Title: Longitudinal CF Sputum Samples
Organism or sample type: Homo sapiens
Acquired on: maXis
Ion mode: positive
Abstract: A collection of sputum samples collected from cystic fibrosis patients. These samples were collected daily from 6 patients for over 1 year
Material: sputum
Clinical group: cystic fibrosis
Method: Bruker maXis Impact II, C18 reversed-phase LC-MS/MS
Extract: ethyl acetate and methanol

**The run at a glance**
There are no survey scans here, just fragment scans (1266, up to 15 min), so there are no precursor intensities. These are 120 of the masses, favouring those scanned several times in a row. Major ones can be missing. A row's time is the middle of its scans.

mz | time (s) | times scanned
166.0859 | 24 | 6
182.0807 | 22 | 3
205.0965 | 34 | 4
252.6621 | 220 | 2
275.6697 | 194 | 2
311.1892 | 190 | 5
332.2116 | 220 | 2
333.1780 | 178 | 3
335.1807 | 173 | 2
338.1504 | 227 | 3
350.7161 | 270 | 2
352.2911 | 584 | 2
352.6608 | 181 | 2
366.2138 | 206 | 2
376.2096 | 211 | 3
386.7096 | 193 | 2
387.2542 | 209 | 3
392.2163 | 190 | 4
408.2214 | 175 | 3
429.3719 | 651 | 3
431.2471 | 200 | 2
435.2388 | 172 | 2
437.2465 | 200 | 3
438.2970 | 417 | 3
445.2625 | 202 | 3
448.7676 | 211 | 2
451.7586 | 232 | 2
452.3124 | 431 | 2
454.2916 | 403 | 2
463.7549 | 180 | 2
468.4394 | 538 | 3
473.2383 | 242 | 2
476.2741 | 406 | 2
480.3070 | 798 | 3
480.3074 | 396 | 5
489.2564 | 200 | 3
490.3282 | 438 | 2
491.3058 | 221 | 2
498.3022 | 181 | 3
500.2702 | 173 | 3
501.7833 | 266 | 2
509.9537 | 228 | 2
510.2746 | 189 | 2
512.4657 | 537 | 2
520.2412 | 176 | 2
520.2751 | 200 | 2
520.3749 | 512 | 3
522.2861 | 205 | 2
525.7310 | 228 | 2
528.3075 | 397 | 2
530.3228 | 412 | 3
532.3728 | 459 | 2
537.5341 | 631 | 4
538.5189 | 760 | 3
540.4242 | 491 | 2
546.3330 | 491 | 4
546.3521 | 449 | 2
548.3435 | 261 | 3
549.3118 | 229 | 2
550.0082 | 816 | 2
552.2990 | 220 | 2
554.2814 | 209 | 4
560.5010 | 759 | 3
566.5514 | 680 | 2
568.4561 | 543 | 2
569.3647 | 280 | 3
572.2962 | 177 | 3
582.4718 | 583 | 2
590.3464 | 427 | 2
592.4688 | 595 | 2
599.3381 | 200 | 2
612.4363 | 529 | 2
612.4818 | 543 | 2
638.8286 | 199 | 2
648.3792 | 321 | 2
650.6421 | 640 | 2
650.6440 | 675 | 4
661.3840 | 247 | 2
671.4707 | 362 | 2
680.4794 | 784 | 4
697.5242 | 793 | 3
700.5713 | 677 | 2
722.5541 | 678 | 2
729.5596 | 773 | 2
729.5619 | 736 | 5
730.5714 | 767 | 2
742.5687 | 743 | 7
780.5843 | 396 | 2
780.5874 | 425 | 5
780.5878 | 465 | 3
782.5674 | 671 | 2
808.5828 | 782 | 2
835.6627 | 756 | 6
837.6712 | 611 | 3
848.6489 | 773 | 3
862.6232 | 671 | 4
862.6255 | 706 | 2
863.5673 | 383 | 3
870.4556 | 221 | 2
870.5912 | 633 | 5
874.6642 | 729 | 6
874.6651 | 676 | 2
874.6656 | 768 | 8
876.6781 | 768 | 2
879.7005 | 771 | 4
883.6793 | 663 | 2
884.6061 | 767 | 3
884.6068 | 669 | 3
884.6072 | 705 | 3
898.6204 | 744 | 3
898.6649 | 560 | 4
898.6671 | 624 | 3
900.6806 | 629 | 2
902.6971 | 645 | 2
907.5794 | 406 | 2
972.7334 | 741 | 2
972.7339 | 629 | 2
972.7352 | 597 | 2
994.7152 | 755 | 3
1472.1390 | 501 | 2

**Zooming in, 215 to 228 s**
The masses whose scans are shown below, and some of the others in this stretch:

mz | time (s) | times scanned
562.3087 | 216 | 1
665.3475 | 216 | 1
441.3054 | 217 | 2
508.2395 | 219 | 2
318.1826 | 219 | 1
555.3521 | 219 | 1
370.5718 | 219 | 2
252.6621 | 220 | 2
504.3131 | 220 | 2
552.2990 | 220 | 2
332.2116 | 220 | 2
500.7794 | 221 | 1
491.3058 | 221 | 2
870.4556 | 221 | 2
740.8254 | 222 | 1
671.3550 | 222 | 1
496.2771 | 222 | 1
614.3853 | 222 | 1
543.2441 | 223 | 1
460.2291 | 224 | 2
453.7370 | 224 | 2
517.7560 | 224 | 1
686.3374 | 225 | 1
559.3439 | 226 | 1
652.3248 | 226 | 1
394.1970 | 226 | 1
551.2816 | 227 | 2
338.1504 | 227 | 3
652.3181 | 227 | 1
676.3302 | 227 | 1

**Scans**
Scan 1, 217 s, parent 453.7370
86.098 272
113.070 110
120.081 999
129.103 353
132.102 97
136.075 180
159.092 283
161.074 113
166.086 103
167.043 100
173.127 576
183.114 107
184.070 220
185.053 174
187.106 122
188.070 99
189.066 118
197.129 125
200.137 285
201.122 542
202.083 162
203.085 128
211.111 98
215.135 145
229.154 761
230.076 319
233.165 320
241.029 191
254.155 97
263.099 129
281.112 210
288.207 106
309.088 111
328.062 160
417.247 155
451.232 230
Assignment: Small ions: 159.092 C10H11N2+, 136.075 C8H10NO+, 120.081 C8H10N+. Possible markers: 159.092 (tryptophan immonium), 136.075 (tyrosine immonium), 120.081 (phenylalanine immonium). No confident formula. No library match.

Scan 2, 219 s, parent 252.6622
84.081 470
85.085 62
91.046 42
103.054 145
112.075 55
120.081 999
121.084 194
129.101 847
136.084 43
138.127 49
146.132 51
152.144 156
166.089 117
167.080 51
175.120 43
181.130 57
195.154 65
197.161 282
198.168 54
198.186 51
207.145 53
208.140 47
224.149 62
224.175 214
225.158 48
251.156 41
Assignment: No confident formula. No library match.

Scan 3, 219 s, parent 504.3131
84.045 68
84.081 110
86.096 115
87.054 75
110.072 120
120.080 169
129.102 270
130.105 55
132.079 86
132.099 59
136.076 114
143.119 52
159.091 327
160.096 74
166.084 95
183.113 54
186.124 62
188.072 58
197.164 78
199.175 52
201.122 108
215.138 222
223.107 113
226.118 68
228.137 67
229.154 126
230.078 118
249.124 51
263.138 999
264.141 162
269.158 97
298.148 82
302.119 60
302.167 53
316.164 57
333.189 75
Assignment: Small ions: 129.102 C6H13N2O+, 120.080 C8H10N+, 86.096 C5H12N+, 84.081 C5H10N+, 84.045 C4H6NO+. Possible markers: 120.080 (phenylalanine immonium). No confident formula. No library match.

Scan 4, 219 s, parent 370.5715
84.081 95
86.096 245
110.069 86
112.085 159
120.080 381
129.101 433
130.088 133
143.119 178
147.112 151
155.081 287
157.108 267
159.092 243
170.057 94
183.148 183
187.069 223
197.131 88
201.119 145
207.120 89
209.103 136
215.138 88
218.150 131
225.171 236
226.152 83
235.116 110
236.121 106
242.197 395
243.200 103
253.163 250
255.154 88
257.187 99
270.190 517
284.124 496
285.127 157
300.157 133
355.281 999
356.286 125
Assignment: Small ions: 157.108 C6H13N4O+, 155.081 C7H11N2O2+, 147.112 C6H15N2O2+, 120.080 C8H10N+, 86.096 C5H12N+, 84.081 C5H10N+. Possible markers: 120.080 (phenylalanine immonium), 86.096 (leucine or isoleucine immonium). No confident formula. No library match.

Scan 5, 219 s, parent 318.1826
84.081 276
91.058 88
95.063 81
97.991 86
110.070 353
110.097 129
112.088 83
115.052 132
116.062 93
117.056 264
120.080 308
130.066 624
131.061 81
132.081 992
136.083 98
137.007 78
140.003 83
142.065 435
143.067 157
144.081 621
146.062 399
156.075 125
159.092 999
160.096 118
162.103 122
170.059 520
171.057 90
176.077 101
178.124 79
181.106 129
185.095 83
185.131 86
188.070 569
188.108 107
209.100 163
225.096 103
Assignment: Small ions: 159.092 C10H11N2+, 144.081 C10H10N+, 142.065 C10H8N+, 132.081 C9H10N+, 120.080 C8H10N+. Possible markers: 159.092 (tryptophan immonium), 120.080 (phenylalanine immonium). No confident formula. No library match.

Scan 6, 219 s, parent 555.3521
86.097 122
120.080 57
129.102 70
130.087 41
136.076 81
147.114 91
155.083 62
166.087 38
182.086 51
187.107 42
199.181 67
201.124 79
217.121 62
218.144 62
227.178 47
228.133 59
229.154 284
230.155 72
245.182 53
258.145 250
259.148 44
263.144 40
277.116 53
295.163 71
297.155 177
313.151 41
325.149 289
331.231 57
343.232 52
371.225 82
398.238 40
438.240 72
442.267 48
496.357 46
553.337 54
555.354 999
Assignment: Small ions: 129.102 C6H13N2O+, 86.097 C5H12N+. Possible markers: 86.097 (leucine or isoleucine immonium). No confident formula. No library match.

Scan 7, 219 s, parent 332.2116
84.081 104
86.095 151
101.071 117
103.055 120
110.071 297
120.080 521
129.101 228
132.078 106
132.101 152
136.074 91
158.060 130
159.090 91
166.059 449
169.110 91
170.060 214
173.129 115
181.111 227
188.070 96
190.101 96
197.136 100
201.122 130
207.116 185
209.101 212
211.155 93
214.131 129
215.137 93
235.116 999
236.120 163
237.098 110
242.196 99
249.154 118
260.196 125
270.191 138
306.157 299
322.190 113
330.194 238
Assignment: Small ions: 173.129 C8H17N2O2+, 120.080 C8H10N+, 110.071 C5H8N3+, 101.071 C4H9N2O+, 84.081 C5H10N+. Possible markers: 120.080 (phenylalanine immonium), 110.071 (histidine immonium). No confident formula. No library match.

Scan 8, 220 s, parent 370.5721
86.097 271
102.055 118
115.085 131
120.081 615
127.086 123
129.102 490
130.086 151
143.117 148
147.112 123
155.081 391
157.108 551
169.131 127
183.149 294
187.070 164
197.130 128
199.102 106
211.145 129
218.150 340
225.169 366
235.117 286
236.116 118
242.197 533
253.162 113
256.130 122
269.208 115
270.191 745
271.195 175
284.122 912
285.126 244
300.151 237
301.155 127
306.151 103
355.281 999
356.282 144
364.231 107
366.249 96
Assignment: Small ions: 157.108 C6H13N4O+, 155.081 C7H11N2O2+, 130.086 C6H12NO2+, 129.102 C6H13N2O+, 127.086 C6H11N2O+, 102.055 C4H8NO2+. No confident formula. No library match.

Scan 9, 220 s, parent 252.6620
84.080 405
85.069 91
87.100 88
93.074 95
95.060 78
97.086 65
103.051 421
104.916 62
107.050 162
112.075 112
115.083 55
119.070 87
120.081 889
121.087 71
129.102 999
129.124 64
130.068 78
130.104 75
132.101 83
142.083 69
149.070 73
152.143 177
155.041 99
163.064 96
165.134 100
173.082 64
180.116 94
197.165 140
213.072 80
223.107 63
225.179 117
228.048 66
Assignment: No confident formula. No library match.

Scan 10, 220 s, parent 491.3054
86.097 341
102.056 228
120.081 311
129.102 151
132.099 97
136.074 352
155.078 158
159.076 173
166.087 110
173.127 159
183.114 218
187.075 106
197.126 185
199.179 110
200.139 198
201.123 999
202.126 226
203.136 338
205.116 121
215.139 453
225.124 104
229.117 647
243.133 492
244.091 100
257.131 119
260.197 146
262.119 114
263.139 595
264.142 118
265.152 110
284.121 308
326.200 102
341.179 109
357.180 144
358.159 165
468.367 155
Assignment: Small ions: 159.076 C6H11N2O3+, 129.102 C6H13N2O+, 86.097 C5H12N+. Possible markers: 86.097 (leucine or isoleucine immonium). No confident formula. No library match.

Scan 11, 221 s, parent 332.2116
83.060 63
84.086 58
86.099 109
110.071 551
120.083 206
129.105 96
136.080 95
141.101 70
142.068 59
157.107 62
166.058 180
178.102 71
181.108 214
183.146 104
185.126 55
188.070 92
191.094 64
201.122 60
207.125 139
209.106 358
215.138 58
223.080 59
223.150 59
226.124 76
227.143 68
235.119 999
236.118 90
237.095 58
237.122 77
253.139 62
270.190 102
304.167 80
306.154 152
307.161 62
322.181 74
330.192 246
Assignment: Small ions: 110.071 C5H8N3+, 83.060 C4H7N2+. Possible markers: 110.071 (histidine immonium). No confident formula. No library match.

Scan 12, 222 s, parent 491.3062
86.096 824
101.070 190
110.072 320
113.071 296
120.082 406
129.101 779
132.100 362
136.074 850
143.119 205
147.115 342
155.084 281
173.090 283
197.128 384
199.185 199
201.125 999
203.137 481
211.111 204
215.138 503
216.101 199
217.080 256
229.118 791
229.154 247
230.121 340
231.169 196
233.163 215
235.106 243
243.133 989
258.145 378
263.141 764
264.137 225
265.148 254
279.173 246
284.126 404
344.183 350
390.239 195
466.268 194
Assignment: Best ion formula, uncertain: C22H43N4O8+. Another ion of the same compound would help confirm this.
Peak assignments:
344.183: C17H28O7+•
264.137: C18H18NO+
263.141: C17H17N3+•
258.145: C11H20N3O4+
243.133: C11H19N2O4+
235.106: C12H15N2O3+
231.169: C11H23N2O3+
229.154: C11H21N2O3+
229.118: C10H17N2O4+
216.101: C13H14NO2+
215.138: C10H19N2O3+
211.111: C15H15O+
201.125: C12H15N3+•
197.128: C10H17N2O2+
155.084: C12H11+
136.074: C6H8N4+•
129.101: C6H13N2O+
113.071: C5H9N2O+
101.070: C4H9N2O+
86.096: C5H12N+

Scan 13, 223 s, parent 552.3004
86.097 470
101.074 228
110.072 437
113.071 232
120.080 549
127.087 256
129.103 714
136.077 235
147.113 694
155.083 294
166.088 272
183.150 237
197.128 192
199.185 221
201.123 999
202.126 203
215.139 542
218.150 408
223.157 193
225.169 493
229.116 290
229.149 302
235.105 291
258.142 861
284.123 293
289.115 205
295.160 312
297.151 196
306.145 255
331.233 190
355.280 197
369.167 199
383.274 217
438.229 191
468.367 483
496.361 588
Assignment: Best ion formula, uncertain: C26H42N5O8+.
Peak assignments:
331.233: C15H31N4O4+
306.145: C15H20N3O4+
297.151: C22H19N+•
295.160: C10H23N4O6+
289.115: C12H19NO7+•
284.123: C12H18N3O5+
229.116: C8H15N5O3+•
225.169: C11H21N4O+
223.157: C13H21NO2+•
218.150: C9H20N3O3+
215.139: C10H19N2O3+
201.123: C9H17N2O3+
197.128: C10H17N2O2+
147.113: C6H15N2O2+
129.103: C6H13N2O+
127.087: C6H11N2O+
120.080: C8H10N+
113.071: C5H9N2O+
86.097: C5H12N+

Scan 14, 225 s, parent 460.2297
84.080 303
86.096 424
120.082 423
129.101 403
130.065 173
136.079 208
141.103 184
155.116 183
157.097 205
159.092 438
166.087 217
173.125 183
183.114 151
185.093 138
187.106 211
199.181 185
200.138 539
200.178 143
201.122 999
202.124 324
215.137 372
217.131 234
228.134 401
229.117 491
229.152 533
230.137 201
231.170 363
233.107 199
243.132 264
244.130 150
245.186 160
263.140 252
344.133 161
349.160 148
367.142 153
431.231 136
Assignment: Small ions: 86.096 C5H12N+. Possible markers: 86.096 (leucine or isoleucine immonium). No confident formula. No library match.

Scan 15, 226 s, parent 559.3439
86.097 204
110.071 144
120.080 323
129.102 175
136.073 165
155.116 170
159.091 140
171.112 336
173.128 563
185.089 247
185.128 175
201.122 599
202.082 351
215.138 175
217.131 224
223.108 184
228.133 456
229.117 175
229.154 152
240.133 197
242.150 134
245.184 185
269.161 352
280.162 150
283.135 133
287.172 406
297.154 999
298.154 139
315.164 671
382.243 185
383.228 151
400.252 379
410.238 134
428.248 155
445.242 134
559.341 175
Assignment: Ion C25H47N6O8+, likely [M+H]+ of C25H46N6O8; structure open.
Peak assignments:
559.341: C25H47N6O8+ precursor
445.242: C23H33N4O5+
428.248: C19H34N5O6+
410.238: C19H32N5O5+
383.228: C18H31N4O5+
298.154: C17H20N3O2+
283.135: C7H19N6O6+
280.162: C9H22N5O5+
269.161: C12H21N4O3+
242.150: C11H20N3O3+
240.133: C9H16N6O2+•
229.154: C11H21N2O3+
229.117: C10H17N2O4+
228.133: C10H18N3O3+
215.138: C10H19N2O3+
202.082: C7H12N3O4+
201.122: C9H17N2O3+
185.128: C9H17N2O2+
185.089: C6H11N5O2+•
173.128: C8H17N2O2+
171.112: C8H15N2O2+
159.091: C10H11N2+
129.102: C6H13N2O+
120.080: C8H10N+
110.071: C5H8N3+
86.097: C5H12N+

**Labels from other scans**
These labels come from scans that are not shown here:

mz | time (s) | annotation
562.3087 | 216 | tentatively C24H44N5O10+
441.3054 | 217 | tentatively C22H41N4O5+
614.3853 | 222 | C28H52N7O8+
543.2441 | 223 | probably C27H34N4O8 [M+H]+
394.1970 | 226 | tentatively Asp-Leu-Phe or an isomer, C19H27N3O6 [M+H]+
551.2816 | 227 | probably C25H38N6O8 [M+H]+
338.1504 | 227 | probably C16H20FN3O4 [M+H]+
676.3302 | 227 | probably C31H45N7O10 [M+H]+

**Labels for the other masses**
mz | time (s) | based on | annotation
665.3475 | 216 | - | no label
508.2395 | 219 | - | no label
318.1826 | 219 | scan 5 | no label
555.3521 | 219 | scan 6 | no label
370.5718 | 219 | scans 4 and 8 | no label
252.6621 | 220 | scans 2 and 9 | no label
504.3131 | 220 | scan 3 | no label
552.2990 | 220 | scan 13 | tentatively C26H42N5O8+
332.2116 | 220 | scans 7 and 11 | no label
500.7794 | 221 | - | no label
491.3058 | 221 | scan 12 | tentatively C22H43N4O8+
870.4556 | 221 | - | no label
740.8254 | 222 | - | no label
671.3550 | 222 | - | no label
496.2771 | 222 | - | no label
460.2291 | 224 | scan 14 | no label
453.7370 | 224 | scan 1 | no label
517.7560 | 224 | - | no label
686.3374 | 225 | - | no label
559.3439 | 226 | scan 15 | probably C25H46N6O8 [M+H]+
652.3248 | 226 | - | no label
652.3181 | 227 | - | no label